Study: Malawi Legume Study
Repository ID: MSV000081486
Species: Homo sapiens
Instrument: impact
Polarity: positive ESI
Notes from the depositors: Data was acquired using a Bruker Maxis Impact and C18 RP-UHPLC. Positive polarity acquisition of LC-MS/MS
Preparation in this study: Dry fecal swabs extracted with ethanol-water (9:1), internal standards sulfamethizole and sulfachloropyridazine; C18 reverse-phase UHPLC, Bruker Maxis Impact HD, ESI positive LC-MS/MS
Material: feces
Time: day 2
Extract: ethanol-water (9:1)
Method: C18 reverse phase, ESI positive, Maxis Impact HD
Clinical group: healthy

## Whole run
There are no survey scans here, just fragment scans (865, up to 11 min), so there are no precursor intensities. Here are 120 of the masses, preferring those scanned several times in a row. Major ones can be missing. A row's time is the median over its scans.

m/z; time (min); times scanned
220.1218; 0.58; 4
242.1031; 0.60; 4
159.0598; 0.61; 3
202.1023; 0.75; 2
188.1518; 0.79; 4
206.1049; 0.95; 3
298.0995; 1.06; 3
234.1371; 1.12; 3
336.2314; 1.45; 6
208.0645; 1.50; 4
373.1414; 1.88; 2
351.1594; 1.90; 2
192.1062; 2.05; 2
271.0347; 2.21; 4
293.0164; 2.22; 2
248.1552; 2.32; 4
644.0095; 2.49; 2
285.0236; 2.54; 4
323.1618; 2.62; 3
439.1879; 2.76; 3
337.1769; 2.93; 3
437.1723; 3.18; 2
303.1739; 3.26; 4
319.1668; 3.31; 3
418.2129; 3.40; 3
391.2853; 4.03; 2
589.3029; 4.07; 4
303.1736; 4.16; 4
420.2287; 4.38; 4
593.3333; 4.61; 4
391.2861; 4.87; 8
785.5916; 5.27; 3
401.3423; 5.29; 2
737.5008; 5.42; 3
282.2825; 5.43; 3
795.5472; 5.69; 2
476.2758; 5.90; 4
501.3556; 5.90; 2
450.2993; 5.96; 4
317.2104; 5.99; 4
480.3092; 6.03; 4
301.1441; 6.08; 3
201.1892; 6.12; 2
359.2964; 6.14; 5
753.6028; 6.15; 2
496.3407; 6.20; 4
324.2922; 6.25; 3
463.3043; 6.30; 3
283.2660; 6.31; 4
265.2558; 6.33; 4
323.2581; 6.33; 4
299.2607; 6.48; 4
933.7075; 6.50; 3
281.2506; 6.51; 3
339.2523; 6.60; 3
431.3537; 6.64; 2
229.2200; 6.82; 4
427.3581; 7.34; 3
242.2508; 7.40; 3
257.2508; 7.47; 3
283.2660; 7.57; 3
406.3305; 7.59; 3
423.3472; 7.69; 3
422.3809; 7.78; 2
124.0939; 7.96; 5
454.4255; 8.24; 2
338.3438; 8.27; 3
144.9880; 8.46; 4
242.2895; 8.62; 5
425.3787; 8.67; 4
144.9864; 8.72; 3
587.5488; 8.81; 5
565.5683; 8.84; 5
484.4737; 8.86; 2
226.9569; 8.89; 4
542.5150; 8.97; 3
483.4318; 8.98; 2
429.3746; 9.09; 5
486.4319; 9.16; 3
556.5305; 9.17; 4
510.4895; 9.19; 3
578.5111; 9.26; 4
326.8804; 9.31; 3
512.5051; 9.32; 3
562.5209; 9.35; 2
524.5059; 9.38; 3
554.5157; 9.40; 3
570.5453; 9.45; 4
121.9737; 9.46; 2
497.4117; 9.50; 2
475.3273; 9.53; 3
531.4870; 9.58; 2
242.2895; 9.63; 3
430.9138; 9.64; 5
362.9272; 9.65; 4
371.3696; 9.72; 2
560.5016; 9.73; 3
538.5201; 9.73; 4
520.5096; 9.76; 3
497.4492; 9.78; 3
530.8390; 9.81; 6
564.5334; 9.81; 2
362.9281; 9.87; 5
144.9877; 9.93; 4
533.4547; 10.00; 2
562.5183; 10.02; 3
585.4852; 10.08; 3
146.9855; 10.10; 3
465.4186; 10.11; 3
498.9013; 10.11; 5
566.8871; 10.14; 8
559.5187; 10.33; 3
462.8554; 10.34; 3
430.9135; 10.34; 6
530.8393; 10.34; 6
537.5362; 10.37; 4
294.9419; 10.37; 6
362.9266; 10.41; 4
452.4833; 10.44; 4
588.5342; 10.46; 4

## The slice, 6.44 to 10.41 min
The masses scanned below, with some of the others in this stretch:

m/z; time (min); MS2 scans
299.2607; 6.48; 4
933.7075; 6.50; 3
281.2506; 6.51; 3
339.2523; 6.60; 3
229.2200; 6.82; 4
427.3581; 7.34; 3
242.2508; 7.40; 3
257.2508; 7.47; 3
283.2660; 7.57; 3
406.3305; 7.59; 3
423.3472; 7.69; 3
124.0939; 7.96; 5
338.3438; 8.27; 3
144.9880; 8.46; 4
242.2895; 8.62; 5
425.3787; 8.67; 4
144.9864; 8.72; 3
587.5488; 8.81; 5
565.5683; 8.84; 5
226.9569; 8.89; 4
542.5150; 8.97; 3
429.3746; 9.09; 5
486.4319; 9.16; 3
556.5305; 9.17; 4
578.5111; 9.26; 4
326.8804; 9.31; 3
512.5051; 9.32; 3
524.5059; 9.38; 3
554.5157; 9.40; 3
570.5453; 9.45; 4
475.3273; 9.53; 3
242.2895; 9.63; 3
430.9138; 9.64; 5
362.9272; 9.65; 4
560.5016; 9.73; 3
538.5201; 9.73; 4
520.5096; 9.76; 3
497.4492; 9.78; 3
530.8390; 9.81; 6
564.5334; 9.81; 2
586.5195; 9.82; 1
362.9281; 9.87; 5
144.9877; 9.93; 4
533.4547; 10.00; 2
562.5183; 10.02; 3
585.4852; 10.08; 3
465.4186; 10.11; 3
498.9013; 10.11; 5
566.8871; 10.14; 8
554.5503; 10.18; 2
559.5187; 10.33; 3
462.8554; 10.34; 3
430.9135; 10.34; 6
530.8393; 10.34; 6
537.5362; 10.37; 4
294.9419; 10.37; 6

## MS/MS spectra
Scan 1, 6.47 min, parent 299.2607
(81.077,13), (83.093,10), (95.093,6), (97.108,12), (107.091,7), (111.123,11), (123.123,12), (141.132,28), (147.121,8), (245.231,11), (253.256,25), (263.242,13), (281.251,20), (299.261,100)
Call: Tentative composition C18H35O3+. This scan alone may not settle the call.

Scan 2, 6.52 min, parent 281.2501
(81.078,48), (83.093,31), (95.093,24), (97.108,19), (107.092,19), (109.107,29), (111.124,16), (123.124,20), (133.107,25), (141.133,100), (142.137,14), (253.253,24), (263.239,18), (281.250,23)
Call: Tentative composition C18H33O2+. This scan alone may not settle the call. Some main peaks are unassigned, so the spectrum may be mixed.

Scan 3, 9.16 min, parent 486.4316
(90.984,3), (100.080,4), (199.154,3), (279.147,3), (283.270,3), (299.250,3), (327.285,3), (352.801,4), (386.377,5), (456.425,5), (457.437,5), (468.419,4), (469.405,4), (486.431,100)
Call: Tentative composition C32H56NO2+.

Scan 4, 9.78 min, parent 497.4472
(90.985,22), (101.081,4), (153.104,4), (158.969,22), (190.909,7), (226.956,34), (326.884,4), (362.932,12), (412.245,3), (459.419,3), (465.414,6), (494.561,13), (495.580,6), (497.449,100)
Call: Low-mass fragments fit 101.081 C3H9N4+.

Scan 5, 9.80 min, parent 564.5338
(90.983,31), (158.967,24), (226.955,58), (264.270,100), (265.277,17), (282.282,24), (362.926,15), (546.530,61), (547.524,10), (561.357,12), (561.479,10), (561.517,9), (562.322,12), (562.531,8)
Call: [M+H]+ of Cer 18:1;O2/18:1, C36H69NO3 (rule-based lipid annotation).
Annotated peaks: 264.270: C18H34N+

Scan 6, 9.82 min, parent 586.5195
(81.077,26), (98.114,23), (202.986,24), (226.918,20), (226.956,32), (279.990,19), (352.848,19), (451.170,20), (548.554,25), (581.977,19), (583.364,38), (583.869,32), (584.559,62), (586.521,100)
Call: Appears at about the same time as scan 5, and together they fit one molecule, C36H69NO3, as [M+H]+ there and [M+Na]+ here. That would make the ion C36H69NNaO3+.

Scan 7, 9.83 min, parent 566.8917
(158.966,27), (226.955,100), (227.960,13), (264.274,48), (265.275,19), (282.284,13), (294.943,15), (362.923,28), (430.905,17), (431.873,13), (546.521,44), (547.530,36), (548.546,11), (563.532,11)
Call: Reads as salt cluster ion. This scan alone may not settle the call. Estimated probability 0.70.

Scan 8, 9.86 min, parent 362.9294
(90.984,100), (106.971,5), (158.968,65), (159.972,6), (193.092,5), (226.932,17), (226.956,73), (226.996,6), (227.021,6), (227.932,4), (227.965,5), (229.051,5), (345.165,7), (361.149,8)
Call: Reads as salt cluster ion. Estimated probability 0.80.

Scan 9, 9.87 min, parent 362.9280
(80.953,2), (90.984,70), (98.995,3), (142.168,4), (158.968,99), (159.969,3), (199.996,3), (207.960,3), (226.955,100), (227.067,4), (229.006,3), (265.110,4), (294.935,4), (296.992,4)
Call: Reads as salt cluster ion. Estimated probability 0.80.

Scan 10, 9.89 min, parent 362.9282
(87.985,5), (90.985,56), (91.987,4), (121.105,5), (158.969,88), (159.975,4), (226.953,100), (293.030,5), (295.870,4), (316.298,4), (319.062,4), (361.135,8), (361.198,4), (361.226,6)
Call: Reads as salt cluster ion. Estimated probability 0.80.

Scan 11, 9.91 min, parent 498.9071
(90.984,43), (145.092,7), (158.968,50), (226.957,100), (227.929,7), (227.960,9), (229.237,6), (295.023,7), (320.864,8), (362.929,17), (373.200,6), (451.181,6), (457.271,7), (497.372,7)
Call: Reads as inorganic or metal-containing ion. This scan alone may not settle the call. Estimated probability 0.56.

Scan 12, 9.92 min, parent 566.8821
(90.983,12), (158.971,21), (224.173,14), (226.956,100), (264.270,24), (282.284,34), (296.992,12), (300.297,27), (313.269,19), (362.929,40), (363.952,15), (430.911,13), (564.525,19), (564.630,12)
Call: Reads as inorganic or metal-containing ion. This scan alone may not settle the call. Estimated probability 0.61.

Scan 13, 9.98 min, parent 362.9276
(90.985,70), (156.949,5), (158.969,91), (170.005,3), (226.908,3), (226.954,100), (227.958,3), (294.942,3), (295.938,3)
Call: Reads as salt cluster ion. Estimated probability 0.80.

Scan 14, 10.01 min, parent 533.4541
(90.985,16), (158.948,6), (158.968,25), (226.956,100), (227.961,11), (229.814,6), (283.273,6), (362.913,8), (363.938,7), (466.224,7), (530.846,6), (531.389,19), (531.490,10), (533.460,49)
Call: Composition C32H62NaO4+; not identified further. This ion alone may not settle the call. Some main peaks are unassigned, so the spectrum may be mixed.

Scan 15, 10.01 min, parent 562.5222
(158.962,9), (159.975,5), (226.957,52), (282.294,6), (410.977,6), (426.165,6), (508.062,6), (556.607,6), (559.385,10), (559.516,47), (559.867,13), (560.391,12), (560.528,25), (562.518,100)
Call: Tentative composition C36H68NO3+. This scan alone may not settle the call.

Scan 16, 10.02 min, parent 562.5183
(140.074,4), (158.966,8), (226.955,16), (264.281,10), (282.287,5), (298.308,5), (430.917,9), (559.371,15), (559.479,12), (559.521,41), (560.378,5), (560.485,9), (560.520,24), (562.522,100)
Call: Tentative composition C36H68NO3+. This scan alone may not settle the call.

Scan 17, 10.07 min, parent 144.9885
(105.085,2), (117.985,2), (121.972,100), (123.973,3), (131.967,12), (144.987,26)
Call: Reads as inorganic or metal-containing ion. Estimated probability 0.80.

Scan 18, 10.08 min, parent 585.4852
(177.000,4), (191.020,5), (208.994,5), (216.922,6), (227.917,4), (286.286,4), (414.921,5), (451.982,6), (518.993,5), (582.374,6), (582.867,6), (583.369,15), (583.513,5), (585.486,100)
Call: Tentative composition C36H66NaO4+. This scan alone may not settle the call.

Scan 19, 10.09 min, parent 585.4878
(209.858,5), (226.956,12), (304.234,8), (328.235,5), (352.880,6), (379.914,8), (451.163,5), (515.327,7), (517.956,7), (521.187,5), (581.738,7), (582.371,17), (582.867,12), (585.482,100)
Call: Composition C36H66NaO4+; not identified further. This scan alone may not settle the call.

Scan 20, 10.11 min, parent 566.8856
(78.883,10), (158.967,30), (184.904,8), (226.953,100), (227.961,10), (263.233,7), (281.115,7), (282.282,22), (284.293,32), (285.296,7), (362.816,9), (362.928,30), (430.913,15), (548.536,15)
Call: Reads as salt cluster ion. This scan alone may not settle the call. Estimated probability 0.65.

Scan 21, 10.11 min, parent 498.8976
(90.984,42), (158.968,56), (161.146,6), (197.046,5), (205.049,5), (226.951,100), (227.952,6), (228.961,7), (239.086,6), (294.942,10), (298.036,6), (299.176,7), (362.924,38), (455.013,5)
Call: Reads as salt cluster ion. Estimated probability 0.80.

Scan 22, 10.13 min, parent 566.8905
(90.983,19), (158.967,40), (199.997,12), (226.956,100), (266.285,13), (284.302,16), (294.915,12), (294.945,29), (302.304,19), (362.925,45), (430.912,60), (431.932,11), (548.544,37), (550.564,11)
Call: Reads as salt cluster ion. This scan alone may not settle the call. Estimated probability 0.75.

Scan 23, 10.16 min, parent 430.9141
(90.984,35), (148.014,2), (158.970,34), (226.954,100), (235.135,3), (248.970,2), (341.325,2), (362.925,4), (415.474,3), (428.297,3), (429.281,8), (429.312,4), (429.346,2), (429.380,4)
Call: Reads as salt cluster ion. Estimated probability 0.80.

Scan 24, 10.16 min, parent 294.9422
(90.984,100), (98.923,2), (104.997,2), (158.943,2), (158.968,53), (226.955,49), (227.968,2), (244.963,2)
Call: Reads as salt cluster ion. Estimated probability 0.80.

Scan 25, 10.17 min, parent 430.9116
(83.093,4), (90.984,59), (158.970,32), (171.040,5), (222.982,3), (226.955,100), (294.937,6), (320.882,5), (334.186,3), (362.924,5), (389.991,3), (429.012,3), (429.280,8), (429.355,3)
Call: Reads as salt cluster ion. Estimated probability 0.80.

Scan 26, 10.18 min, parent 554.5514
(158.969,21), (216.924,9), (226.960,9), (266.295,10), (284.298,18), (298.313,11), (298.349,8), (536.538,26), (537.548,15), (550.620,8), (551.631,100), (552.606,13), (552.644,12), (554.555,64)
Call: Tentative composition C35H72NO3+. Some main peaks are unassigned, so the spectrum may be mixed.

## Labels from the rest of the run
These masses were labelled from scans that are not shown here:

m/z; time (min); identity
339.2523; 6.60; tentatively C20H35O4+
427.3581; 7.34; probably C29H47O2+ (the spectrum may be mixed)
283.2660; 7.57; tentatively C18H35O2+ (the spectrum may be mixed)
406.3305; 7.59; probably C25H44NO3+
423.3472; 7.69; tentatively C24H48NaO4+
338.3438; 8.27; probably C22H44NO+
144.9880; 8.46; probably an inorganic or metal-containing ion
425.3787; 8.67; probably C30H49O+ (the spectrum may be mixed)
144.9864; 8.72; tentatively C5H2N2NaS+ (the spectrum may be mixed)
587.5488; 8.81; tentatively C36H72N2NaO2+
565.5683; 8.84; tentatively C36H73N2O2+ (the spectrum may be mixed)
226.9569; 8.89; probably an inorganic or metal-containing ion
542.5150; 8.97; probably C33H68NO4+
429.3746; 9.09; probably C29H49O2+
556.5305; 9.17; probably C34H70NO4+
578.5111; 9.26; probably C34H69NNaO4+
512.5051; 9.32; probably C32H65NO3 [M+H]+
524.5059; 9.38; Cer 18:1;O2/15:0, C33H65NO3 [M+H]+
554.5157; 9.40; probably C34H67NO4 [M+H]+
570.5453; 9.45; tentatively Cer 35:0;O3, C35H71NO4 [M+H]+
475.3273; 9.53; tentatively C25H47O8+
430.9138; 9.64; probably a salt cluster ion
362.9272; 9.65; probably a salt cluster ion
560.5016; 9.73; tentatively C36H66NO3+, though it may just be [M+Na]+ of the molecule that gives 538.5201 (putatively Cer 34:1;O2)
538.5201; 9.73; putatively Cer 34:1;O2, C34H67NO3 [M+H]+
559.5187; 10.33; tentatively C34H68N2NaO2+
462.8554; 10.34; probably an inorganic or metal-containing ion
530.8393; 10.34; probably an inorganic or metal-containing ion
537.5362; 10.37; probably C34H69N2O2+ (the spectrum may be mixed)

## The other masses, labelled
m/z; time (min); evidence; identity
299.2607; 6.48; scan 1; tentatively C18H35O3+
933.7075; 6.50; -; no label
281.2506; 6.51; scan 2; tentatively C18H33O2+ (the spectrum may be mixed)
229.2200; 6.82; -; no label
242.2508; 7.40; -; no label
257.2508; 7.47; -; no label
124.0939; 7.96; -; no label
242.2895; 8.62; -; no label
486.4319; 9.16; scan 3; tentatively C32H56NO2+
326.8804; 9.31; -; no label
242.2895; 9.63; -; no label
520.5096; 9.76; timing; probably [M+H-H2O]+ of the molecule that gives 538.5201 (putatively Cer 34:1;O2)
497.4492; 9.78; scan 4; no label
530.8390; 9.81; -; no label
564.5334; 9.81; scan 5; Cer 18:1;O2/18:1, C36H69NO3 [M+H]+
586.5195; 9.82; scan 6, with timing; probably [M+Na]+ of the molecule that gives 564.5334 (Cer 18:1;O2/18:1)
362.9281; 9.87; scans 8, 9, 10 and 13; probably a salt cluster ion
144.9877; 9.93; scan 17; probably an inorganic or metal-containing ion
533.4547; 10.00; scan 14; probably C32H62NaO4+ (the spectrum may be mixed)
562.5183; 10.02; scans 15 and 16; tentatively C36H68NO3+
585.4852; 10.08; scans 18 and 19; tentatively C36H66NaO4+
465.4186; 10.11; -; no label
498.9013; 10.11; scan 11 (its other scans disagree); probably an inorganic or metal-containing ion
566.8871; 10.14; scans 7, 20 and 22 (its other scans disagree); probably a salt cluster ion
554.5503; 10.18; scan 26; tentatively C35H72NO3+ (the spectrum may be mixed)
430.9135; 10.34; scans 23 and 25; probably a salt cluster ion
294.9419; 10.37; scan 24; probably a salt cluster ion

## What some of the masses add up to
- At 9.73 min, 2 masses probably come from one molecule, putatively Cer 34:1;O2 (C34H67NO3): 538.5201 [M+H]+ and 520.5096 [M+H-H2O]+.
- At 9.81 min, 2 masses probably come from one molecule, Cer 18:1;O2/18:1 (C36H69NO3): 564.5334 [M+H]+ and 586.5195 [M+Na]+.